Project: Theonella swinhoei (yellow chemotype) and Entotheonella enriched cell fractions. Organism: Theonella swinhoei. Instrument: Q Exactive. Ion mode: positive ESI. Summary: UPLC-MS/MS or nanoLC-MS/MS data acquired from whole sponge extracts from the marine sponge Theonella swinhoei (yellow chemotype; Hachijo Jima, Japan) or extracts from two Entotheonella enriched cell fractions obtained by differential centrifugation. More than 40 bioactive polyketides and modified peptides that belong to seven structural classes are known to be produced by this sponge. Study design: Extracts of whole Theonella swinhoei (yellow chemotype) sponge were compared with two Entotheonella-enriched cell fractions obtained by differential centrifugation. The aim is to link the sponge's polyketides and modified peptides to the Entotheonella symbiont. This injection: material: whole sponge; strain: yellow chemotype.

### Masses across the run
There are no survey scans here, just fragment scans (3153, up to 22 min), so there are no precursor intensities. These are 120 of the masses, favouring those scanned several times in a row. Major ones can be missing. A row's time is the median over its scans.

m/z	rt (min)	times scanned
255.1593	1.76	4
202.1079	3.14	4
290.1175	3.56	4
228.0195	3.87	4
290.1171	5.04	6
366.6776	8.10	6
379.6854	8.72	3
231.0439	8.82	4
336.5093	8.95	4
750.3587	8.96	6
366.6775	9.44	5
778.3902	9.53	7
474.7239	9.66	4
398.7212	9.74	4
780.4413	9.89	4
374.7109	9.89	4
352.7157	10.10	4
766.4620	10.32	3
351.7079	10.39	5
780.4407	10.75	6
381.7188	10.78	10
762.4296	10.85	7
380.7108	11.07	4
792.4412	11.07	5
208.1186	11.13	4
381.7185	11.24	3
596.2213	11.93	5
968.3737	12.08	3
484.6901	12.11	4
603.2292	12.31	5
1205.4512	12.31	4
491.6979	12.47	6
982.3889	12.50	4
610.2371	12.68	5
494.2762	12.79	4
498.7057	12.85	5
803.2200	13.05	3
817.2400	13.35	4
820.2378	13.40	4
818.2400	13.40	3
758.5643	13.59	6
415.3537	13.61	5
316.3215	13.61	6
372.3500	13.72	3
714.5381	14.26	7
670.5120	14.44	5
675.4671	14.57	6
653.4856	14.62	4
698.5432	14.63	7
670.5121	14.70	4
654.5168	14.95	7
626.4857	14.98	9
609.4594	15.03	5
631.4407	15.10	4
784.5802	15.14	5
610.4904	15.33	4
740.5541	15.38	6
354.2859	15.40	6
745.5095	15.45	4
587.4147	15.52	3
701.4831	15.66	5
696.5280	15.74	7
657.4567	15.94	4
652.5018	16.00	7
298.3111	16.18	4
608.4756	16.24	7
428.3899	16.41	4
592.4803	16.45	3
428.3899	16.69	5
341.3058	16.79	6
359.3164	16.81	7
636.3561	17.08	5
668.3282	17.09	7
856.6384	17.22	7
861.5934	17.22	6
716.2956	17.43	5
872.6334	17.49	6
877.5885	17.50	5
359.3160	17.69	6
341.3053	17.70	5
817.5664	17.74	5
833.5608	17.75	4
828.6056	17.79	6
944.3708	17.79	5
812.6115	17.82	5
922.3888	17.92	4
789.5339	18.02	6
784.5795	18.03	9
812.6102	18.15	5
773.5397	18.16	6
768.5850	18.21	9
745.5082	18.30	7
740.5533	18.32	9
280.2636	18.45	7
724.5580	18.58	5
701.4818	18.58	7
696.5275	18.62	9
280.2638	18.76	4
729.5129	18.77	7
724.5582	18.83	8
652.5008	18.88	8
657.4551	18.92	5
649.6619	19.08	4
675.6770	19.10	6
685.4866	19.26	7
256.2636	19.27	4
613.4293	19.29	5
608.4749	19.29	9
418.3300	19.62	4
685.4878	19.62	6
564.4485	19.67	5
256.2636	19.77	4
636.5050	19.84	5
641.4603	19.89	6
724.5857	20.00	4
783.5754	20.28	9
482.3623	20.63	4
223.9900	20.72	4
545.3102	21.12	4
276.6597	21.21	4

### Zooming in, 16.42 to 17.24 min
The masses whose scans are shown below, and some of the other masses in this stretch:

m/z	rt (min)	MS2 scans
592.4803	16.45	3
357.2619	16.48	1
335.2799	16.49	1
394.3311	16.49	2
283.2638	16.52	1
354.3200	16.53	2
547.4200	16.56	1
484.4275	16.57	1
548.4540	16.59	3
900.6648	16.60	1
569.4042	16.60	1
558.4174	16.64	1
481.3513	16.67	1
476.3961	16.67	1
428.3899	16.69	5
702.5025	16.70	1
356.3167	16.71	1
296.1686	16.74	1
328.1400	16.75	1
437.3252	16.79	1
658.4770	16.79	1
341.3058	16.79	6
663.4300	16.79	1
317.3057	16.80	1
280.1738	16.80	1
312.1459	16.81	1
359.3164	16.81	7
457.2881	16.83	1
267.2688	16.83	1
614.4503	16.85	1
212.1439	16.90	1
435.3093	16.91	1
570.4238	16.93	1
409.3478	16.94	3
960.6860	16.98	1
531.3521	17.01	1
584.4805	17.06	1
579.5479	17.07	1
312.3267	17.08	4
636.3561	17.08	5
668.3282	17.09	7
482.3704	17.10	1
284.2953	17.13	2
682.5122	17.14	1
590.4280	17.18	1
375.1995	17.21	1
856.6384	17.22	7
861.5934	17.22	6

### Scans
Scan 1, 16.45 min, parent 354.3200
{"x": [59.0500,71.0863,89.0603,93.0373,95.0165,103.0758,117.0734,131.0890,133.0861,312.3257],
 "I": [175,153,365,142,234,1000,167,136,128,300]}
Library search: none. No confident formula. Low-mass fragments fit 133.0861 C6H13O3+, 103.0758 C5H11O2+, 89.0603 C4H9O2+, 71.0863 C5H11+, 59.0500 C3H7O+.

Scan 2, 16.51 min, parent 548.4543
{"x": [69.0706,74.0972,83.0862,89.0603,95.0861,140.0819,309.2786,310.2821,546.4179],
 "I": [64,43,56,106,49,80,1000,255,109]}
C30H62NO7+; most likely C30H58O7 as [M+NH4]+. No structure assigned. Some main peaks are unassigned, so the spectrum may be mixed.

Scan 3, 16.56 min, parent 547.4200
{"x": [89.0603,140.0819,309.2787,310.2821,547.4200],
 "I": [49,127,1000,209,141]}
[M+H]+ of C30H58O8; a weak lead is CCCCCCCCC=CCCCCCCCC(=O)OCCOCCOCCOCCOCCOCCO or something close to it. (p = 0.53).
Annotated peaks:
  309.2787: C20H37O2+
  547.4200: precursor

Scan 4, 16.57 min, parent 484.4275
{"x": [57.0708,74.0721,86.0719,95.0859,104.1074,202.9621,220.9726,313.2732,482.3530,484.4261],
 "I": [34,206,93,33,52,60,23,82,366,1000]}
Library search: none. No confident formula. Low-mass fragments fit 104.1074 C5H14NO+, 95.0859 C7H11+, 74.0721 C2H8N3+, 57.0708 C4H9+.

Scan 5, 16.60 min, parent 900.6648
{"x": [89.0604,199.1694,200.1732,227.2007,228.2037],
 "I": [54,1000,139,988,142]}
C46H94NO15+; most likely C46H90O15 as [M+NH4]+. No structure assigned. (p = 0.94).
Annotated peaks:
  89.0604: C4H9O2+
  199.1694: C12H23O2+
  227.2007: C14H27O2+
Possible structures for C46H90O15 [M+NH4]+ (probability):
  CCCCCCCCCCCC(=O)OCCOCCOCCOCCOCCOCCOCCOCCOCCOCCOCCOCCOC(=O)CCCCCCCCC: 0.48
  CCCCCCCCCCCCCC(=O)OCCOCCOCCOCCOCCOCCOCCOCCOCCOCCOCCOCCOC(=O)CCCCCCC (in silico): 0.08
  something else: 0.44

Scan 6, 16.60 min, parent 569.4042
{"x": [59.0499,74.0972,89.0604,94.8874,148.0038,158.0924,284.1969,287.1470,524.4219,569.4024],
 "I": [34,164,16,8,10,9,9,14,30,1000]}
Elutes with scan 3, and the two masses fit one molecule, C30H58O8, as [M+H]+ there and [M+Na]+ here. The ion is then C30H58NaO8+.

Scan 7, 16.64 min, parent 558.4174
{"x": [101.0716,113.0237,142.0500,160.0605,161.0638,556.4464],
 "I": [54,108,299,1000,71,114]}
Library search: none. No confident formula. Low-mass fragments fit 142.0500 C6H8NO3+, 113.0237 C5H5O3+, 101.0716 C4H9N2O+.

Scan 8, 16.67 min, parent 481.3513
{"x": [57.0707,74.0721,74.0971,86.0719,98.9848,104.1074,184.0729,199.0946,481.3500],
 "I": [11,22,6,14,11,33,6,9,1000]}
C26H50NaO6+; most likely C26H50O6 as [M+Na]+. No structure assigned. Another ion of the same compound would help confirm this. (p = 0.91).
Annotated peaks:
  57.0707: C4H9+
  199.0946: C8H16NaO4+
  481.3500: precursor

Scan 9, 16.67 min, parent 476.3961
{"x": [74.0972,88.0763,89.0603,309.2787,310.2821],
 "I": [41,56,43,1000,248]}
Appears at about the same time as scan 8, and the two masses fit one molecule, C26H50O6, as [M+Na]+ there and [M+NH4]+ here. So this ion is probably C26H54NO6+.

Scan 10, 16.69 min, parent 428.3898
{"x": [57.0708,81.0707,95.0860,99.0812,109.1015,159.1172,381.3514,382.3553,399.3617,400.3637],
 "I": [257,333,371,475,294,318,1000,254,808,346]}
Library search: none. No confident formula. Low-mass fragments fit 159.1172 C12H15+, 109.1015 C8H13+, 99.0812 C6H11O+, 95.0860 C7H11+, 81.0707 C6H9+.

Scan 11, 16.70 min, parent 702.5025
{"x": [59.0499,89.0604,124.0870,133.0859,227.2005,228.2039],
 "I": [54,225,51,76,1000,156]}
[M+NH4]+ of C34H68O13; a weak lead is CCCCCCCCCCCC(=O)OCCOCCOCCOCCOCCOCCOCCOCCOCCOCCOCCO or something close to it. (p = 0.69).
Annotated peaks:
  59.0499: C3H7O+
  89.0604: C4H9O2+
  133.0859: C6H13O3+
  227.2005: C14H27O2+

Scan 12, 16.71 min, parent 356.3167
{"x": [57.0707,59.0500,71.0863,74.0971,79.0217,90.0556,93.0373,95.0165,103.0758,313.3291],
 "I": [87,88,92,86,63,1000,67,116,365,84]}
C21H42NO3+; most likely C21H41NO3 as [M+H]+. No structure assigned. (p = 0.93).
Annotated peaks:
  57.0707: C4H9+
  59.0500: C3H7O+
  71.0863: C5H11+
  74.0971: C4H12N+
  90.0556: C3H8NO2+
  103.0758: C5H11O2+

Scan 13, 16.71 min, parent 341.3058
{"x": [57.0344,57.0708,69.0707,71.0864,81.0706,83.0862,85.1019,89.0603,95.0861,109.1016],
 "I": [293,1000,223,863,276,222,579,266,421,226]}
[M+H-H2O]+ of MG 18:0, C21H42O4. (p = 0.91).
Annotated peaks:
  57.0344: C3H5O+
  57.0708: C4H9+
  69.0707: C5H9+
  71.0864: C5H11+
  81.0706: C6H9+
  83.0862: C6H11+
  85.1019: C6H13+
  95.0861: C7H11+
  109.1016: C8H13+

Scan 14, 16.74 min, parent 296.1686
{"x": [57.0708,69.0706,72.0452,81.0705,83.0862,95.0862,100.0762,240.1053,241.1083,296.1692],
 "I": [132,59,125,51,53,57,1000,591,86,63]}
Tentatively Tertatolol, CC(C)(C)NCC(O)COc1cccc2c1SCCC2 (C16H25NO2S, [M+H]+). (p = 0.58).
Annotated peaks:
  57.0708: C4H9+
  69.0706: C5H9+
  72.0452: C3H6NO+
  81.0705: C6H9+
  83.0862: C6H11+
  95.0862: C7H11+
  100.0762: C5H10NO+
  240.1053: C12H18NO2S+ (loss of C4H8)
  296.1692: precursor
Possible structures for C16H25NO2S [M+H]+ (probability):
  Tertatolol, CC(C)(C)NCC(O)COc1cccc2c1SCCC2: 0.58
  something else: 0.42

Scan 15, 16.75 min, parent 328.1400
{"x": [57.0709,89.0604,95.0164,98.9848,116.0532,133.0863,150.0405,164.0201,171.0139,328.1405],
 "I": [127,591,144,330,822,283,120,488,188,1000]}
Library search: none. No confident formula. Low-mass fragments fit 133.0863 C6H13O3+, 89.0604 C4H9O2+.

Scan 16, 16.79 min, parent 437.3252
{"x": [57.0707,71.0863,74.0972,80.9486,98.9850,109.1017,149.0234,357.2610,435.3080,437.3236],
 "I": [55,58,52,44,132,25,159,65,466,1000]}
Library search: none. No confident formula. Low-mass fragments fit 109.1017 C8H13+, 74.0972 C4H12N+, 71.0863 C5H11+, 57.0707 C4H9+.

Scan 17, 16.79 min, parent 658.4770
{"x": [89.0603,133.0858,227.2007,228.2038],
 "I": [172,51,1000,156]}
[M+NH4]+ of C32H64O12; a weak lead is CCCCCCCCCCCC(=O)OCCOCCOCCOCCOCCOCCOCCOCCOCCOCCO or something close to it. (p = 0.56).
Annotated peaks:
  89.0603: C4H9O2+
  133.0858: C6H13O3+
  227.2007: C14H27O2+

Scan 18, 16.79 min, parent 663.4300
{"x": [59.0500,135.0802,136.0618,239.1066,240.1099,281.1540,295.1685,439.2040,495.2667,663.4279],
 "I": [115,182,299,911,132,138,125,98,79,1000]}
Elutes with scan 17, and the two masses fit one molecule, C32H64O12, as [M+NH4]+ there and [M+Na]+ here. [M+Na]+ of C32H64O12; a weak lead is CCCCCCCCCCCC(=O)OCCOCCOCCOCCOCCOCCOCCOCCOCCOCCO or something close to it. Another ion of the same compound would help confirm this. (p = 0.65).
Annotated peaks:
  59.0500: C3H7O+
  135.0802: C9H11O+
  239.1066: C16H15O2+
  281.1540: C19H21O2+
  663.4279: precursor

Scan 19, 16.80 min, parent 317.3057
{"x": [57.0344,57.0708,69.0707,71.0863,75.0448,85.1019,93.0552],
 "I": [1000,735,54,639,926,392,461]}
Tentative: MG O-16:0 (C19H40O3, [M+H]+).
Annotated peaks:
  57.0344: C3H5O+
  57.0708: C4H9+
  69.0707: C5H9+
  71.0863: C5H11+
  75.0448: C3H7O2+
  85.1019: C6H13+
  93.0552: C3H9O3+

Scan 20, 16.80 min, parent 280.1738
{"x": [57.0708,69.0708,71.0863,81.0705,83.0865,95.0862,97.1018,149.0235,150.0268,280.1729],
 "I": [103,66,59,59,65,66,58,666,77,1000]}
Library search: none. No confident formula. Low-mass fragments fit 97.1018 C7H13+, 95.0862 C7H11+, 83.0865 C6H11+, 81.0705 C6H9+, 71.0863 C5H11+, 69.0708 C5H9+.

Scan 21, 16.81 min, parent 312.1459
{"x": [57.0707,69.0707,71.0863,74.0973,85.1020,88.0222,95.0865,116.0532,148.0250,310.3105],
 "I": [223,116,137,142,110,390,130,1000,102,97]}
Best ion formula, uncertain: C16H26NOS2+. (p = 0.67).
Annotated peaks:
  57.0707: C4H9+
  69.0707: C5H9+
  71.0863: C5H11+
  74.0973: C4H12N+
  85.1020: C6H13+
  88.0222: C3H6NS+
  95.0865: C7H11+
  116.0532: C5H10NS+
  148.0250: C5H10NS2+

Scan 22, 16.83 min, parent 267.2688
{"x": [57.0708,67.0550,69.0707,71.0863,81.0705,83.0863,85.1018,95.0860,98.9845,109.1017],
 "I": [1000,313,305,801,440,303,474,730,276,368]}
Ion formula C18H35O+; adduct and structure open. (p = 1.00).
Annotated peaks:
  57.0708: C4H9+
  67.0550: C5H7+
  69.0707: C5H9+
  71.0863: C5H11+
  81.0705: C6H9+
  83.0863: C6H11+
  85.1018: C6H13+
  95.0860: C7H11+
  109.1017: C8H13+

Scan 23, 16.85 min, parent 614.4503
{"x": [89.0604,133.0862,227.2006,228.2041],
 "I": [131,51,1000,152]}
[M+NH4]+ of C30H60O11; a weak lead is CCCCCCCCCCCC(=O)OCCOCCOCCOCCOCCOCCOCCOCCOCCO or something close to it. (p = 0.52).
Annotated peaks:
  89.0604: C4H9O2+
  133.0862: C6H13O3+
  227.2006: C14H27O2+
Possible structures for C30H60O11 [M+NH4]+ (probability):
  CCCCCCCCCCCC(=O)OCCOCCOCCOCCOCCOCCOCCOCCOCCO: 0.49
  something else: 0.51

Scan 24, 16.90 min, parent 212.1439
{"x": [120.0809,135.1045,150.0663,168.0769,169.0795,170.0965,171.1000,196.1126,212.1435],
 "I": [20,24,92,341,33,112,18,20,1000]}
Ion formula C15H18N+; adduct and structure open.

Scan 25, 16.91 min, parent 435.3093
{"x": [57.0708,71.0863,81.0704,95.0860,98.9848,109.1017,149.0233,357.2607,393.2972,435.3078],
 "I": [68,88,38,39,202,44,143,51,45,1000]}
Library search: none. Ranked ion formulas (unconfirmed): C24H44NaO5+, score 0.37. Low-mass fragments fit 109.1017 C8H13+, 95.0860 C7H11+, 81.0704 C6H9+, 71.0863 C5H11+.

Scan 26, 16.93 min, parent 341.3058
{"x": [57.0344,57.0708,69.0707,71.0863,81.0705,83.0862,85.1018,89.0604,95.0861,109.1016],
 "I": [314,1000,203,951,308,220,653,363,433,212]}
[M+H-H2O]+ of MG 18:0, C21H42O4. (p = 0.91).
Annotated peaks:
  57.0344: C3H5O+
  57.0708: C4H9+
  69.0707: C5H9+
  71.0863: C5H11+
  81.0705: C6H9+
  83.0862: C6H11+
  85.1018: C6H13+
  95.0861: C7H11+
  109.1016: C8H13+

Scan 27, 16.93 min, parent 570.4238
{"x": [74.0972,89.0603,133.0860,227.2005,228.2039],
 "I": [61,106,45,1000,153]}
C28H60NO10+; most likely C28H56O10 as [M+NH4]+. No structure assigned. (p = 0.99).
Annotated peaks:
  89.0603: C4H9O2+
  133.0860: C6H13O3+
  227.2005: C14H27O2+
Possible structures for C28H56O10 [M+NH4]+ (probability):
  CCCCCCCCCCCC(=O)OCCOCCOCCOCCOCCOCCOCCOCCO: 0.62
  something else: 0.38

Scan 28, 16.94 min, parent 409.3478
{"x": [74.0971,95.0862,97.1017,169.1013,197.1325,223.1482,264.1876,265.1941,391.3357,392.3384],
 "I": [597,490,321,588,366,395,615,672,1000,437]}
Ion formula C29H45O+; adduct and structure open. (p = 0.93).
Annotated peaks:
  95.0862: C7H11+
  97.1017: C7H13+
  169.1013: C13H13+
  197.1325: C15H17+
  223.1482: C17H19+
  264.1876: C20H24+•
  391.3357: C29H43+ (loss of H2O)

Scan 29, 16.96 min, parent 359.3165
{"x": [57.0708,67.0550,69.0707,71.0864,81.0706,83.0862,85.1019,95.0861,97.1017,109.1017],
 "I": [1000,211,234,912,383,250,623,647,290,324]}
This mass peaks at the same time as that of scan 13, and together they fit one molecule, C21H42O4, as [M+H-H2O]+ there and [M+H]+ here. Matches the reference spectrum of MG 18:0: C21H42O4, ion [M+H]+.
Annotated peaks:
  57.0708: C4H9+
  67.0550: C5H7+
  69.0707: C5H9+
  71.0864: C5H11+
  81.0706: C6H9+
  83.0862: C6H11+
  85.1019: C6H13+
  95.0861: C7H11+
  97.1017: C7H13+
  109.1017: C8H13+

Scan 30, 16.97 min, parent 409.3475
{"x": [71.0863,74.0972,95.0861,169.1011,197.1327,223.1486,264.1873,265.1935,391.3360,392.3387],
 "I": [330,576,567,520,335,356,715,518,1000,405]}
Ion formula C29H45O+; adduct and structure open. (p = 0.93).
Annotated peaks:
  71.0863: C5H11+
  95.0861: C7H11+
  169.1011: C13H13+
  197.1327: C15H17+
  223.1486: C17H19+
  264.1873: C20H24+•
  391.3360: C29H43+ (loss of H2O)

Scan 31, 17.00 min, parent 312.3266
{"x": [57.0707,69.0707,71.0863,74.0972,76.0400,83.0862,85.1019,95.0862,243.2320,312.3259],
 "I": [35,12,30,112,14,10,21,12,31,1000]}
C20H42NO+; most likely C20H41NO as [M+H]+. No structure assigned. (p = 0.76).
Annotated peaks:
  57.0707: C4H9+
  69.0707: C5H9+
  71.0863: C5H11+
  74.0972: C4H12N+
  83.0862: C6H11+
  85.1019: C6H13+
  95.0862: C7H11+
  312.3259: precursor

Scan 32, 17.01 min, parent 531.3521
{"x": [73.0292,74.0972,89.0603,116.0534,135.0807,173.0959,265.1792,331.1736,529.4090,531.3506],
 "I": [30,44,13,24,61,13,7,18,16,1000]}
Best ion formula, uncertain: C26H52NaO9+. Another ion of the same compound would help confirm this. (p = 0.70).
Annotated peaks:
  73.0292: C3H5O2+
  89.0603: C4H9O2+
  135.0807: C9H11O+
  173.0959: C12H13O+
  265.1792: C14H26NaO3+
  331.1736: C14H28NaO7+
  531.3506: precursor

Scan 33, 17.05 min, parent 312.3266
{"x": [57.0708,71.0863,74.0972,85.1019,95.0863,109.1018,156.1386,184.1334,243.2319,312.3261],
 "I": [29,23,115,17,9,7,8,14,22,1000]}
C20H42NO+; most likely C20H41NO as [M+H]+. No structure assigned. (p = 0.76).
Annotated peaks:
  57.0708: C4H9+
  71.0863: C5H11+
  74.0972: C4H12N+
  85.1019: C6H13+
  95.0863: C7H11+
  109.1018: C8H13+
  156.1386: C9H18NO+
  312.3261: precursor

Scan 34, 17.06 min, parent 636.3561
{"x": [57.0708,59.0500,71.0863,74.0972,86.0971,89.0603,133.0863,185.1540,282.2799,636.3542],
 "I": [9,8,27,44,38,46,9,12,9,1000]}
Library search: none. No confident formula. Low-mass fragments fit 133.0863 C6H13O3+, 89.0603 C4H9O2+, 86.0971 C5H12N+, 74.0972 C4H12N+, 71.0863 C5H11+, 59.0500 C3H7O+.

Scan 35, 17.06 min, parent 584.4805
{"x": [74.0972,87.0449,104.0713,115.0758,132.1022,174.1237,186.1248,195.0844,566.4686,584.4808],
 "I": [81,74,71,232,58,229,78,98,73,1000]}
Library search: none. No confident formula. Low-mass fragments fit 174.1237 C7H16N3O2+, 132.1022 C6H14NO2+, 115.0758 C6H11O2+, 104.0713 C4H10NO2+, 87.0449 C4H7O2+, 74.0972 C4H12N+.

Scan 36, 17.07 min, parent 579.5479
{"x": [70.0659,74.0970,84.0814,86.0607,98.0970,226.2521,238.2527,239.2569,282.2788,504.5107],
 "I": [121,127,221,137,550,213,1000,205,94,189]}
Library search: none. No confident formula. Low-mass fragments fit 98.0970 C6H12N+, 86.0607 C4H8NO+, 84.0814 C5H10N+, 74.0970 C4H12N+, 70.0659 C4H8N+.

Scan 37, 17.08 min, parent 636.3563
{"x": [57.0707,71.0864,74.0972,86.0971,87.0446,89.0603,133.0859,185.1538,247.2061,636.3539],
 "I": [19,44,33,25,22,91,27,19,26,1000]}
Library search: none. No confident formula. Low-mass fragments fit 89.0603 C4H9O2+, 87.0446 C4H7O2+, 86.0971 C5H12N+, 74.0972 C4H12N+, 71.0864 C5H11+, 57.0707 C4H9+.

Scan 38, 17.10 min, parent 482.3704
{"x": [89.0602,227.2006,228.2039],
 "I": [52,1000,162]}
[M+NH4]+ of C24H48O8; a weak lead is CCCCCCCCCCCC(=O)OCCOCCOCCOCCOCCOCCO or something close to it. (p = 0.51).
Annotated peaks:
  89.0602: C4H9O2+
  227.2006: C14H27O2+

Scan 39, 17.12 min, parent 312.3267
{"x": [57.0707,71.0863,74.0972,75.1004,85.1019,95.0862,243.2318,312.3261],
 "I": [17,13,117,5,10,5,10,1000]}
[M+H]+ of C20H41NO; a weak lead is N,N-diethylhexadecanamide, CCCCCCCCCCCCCCCC(=O)N(CC)CC or something close to it. (p = 0.57).
Annotated peaks:
  57.0707: C4H9+
  71.0863: C5H11+
  74.0972: C4H12N+
  85.1019: C6H13+
  95.0862: C7H11+
  312.3261: precursor

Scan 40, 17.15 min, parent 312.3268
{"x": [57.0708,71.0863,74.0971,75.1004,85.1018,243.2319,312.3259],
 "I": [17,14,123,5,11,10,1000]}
[M+H]+ of C20H41NO; a weak lead is N,N-diethylhexadecanamide, CCCCCCCCCCCCCCCC(=O)N(CC)CC or something close to it. (p = 0.57).
Annotated peaks:
  57.0708: C4H9+
  71.0863: C5H11+
  74.0971: C4H12N+
  85.1018: C6H13+
  312.3259: precursor

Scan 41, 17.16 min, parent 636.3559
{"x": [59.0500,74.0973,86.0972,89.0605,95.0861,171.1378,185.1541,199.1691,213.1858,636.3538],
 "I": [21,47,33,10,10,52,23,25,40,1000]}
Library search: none. No confident formula. Low-mass fragments fit 95.0861 C7H11+, 89.0605 C4H9O2+, 86.0972 C5H12N+, 74.0973 C4H12N+, 59.0500 C3H7O+.

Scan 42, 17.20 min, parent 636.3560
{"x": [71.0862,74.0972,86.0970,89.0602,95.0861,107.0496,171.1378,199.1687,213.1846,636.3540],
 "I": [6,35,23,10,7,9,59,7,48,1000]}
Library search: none. No confident formula. Low-mass fragments fit 107.0496 C7H7O+, 95.0861 C7H11+, 89.0602 C4H9O2+, 86.0970 C5H12N+, 74.0972 C4H12N+, 71.0862 C5H11+.

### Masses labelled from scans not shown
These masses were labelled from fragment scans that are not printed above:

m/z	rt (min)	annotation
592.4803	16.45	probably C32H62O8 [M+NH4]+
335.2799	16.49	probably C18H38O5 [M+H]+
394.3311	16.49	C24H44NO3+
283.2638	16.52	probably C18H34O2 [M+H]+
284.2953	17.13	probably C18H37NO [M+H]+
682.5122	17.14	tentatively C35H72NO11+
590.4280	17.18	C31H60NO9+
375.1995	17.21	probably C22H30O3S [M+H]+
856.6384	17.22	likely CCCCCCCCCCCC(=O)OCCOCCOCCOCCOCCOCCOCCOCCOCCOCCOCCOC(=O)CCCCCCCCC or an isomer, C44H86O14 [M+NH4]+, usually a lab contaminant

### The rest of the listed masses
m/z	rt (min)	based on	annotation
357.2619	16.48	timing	probably [M+Na]+ of the molecule that gives 335.2799 (C18H38O5)
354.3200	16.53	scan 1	unknown
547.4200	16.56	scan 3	tentatively CCCCCCCCC=CCCCCCCCC(=O)OCCOCCOCCOCCOCCOCCO or an isomer, C30H58O8 [M+H]+, usually a lab contaminant
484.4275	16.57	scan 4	unknown
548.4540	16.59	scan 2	probably C30H58O7 [M+NH4]+ (the spectrum may be mixed)
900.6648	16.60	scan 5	probably C46H90O15 [M+NH4]+
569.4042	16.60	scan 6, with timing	probably [M+Na]+ of the molecule that gives 547.4200 (tentatively CCCCCCCCC=CCCCCCCCC(=O)OCCOCCOCCOCCOCCOCCO or an isomer), usually a lab contaminant
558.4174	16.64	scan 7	unknown
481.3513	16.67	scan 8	probably C26H50O6 [M+Na]+
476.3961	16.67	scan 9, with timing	probably [M+NH4]+ of the molecule that gives 481.3513 (C26H50O6)
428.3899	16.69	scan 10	unknown
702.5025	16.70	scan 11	tentatively CCCCCCCCCCCC(=O)OCCOCCOCCOCCOCCOCCOCCOCCOCCOCCOCCO or an isomer, C34H68O13 [M+NH4]+, usually a lab contaminant
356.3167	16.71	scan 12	probably C21H41NO3 [M+H]+
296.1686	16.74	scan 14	tentatively Tertatolol, C16H25NO2S [M+H]+
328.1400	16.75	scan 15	unknown
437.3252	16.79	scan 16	unknown
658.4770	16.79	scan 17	tentatively CCCCCCCCCCCC(=O)OCCOCCOCCOCCOCCOCCOCCOCCOCCOCCO or an isomer, C32H64O12 [M+NH4]+, usually a lab contaminant
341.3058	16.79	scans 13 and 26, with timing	probably [M+H-H2O]+ of the molecule that gives 359.3164 (putatively MG 18:0)
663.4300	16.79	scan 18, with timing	probably [M+Na]+ of the molecule that gives 658.4770 (C32H64O12), usually a lab contaminant
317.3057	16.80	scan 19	tentatively MG O-16:0 or an isomer, C19H40O3 [M+H]+
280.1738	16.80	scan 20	unknown
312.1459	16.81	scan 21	tentatively C16H26NOS2+
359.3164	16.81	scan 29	putatively MG 18:0, C21H42O4 [M+H]+
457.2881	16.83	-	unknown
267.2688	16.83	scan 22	C18H35O+
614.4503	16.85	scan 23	tentatively CCCCCCCCCCCC(=O)OCCOCCOCCOCCOCCOCCOCCOCCOCCO or an isomer, C30H60O11 [M+NH4]+, usually a lab contaminant
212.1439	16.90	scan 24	probably C15H18N+
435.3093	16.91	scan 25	unknown
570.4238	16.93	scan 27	probably C28H56O10 [M+NH4]+
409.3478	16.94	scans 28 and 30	C29H45O+
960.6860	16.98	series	probably a PEG-type polymer or detergent, in a series with steps of C2H4O
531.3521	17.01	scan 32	tentatively C26H52NaO9+
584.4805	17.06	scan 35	unknown
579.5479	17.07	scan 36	unknown
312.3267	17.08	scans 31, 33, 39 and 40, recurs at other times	tentatively N,N-diethylhexadecanamide or an isomer, C20H41NO [M+H]+, usually a lab contaminant (perhaps background, or a peak's tail)
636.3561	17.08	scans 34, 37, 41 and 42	unknown
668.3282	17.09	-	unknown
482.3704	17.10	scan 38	tentatively CCCCCCCCCCCC(=O)OCCOCCOCCOCCOCCOCCO or an isomer, C24H48O8 [M+NH4]+, usually a lab contaminant
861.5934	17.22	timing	probably [M+Na]+ of the molecule that gives 856.6384 (C44H86O14), usually a lab contaminant

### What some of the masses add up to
- At 16.49 min, 2 masses probably come from one molecule, C18H38O5: 335.2799 [M+H]+ and 357.2619 [M+Na]+.
- At 16.56 min, 2 masses probably come from one molecule, tentatively CCCCCCCCC=CCCCCCCCC(=O)OCCOCCOCCOCCOCCOCCO or an isomer (C30H58O8), usually a lab contaminant: 547.4200 [M+H]+ and 569.4042 [M+Na]+.
- At 16.67 min, 2 masses probably come from one molecule, C26H50O6: 481.3513 [M+Na]+ and 476.3961 [M+NH4]+.
- At 16.79 min, 2 masses probably come from one molecule, tentatively CCCCCCCCCCCC(=O)OCCOCCOCCOCCOCCOCCOCCOCCOCCOCCO or an isomer (C32H64O12), usually a lab contaminant: 658.4770 [M+NH4]+ and 663.4300 [M+Na]+.
- At 16.81 min, 2 masses probably come from one molecule, putatively MG 18:0 (C21H42O4): 359.3164 [M+H]+ and 341.3058 [M+H-H2O]+.
- At 17.22 min, 2 masses probably come from one molecule, likely CCCCCCCCCCCC(=O)OCCOCCOCCOCCOCCOCCOCCOCCOCCOCCOCCOC(=O)CCCCCCCCC or an isomer (C44H86O14), usually a lab contaminant: 856.6384 [M+NH4]+ and 861.5934 [M+Na]+.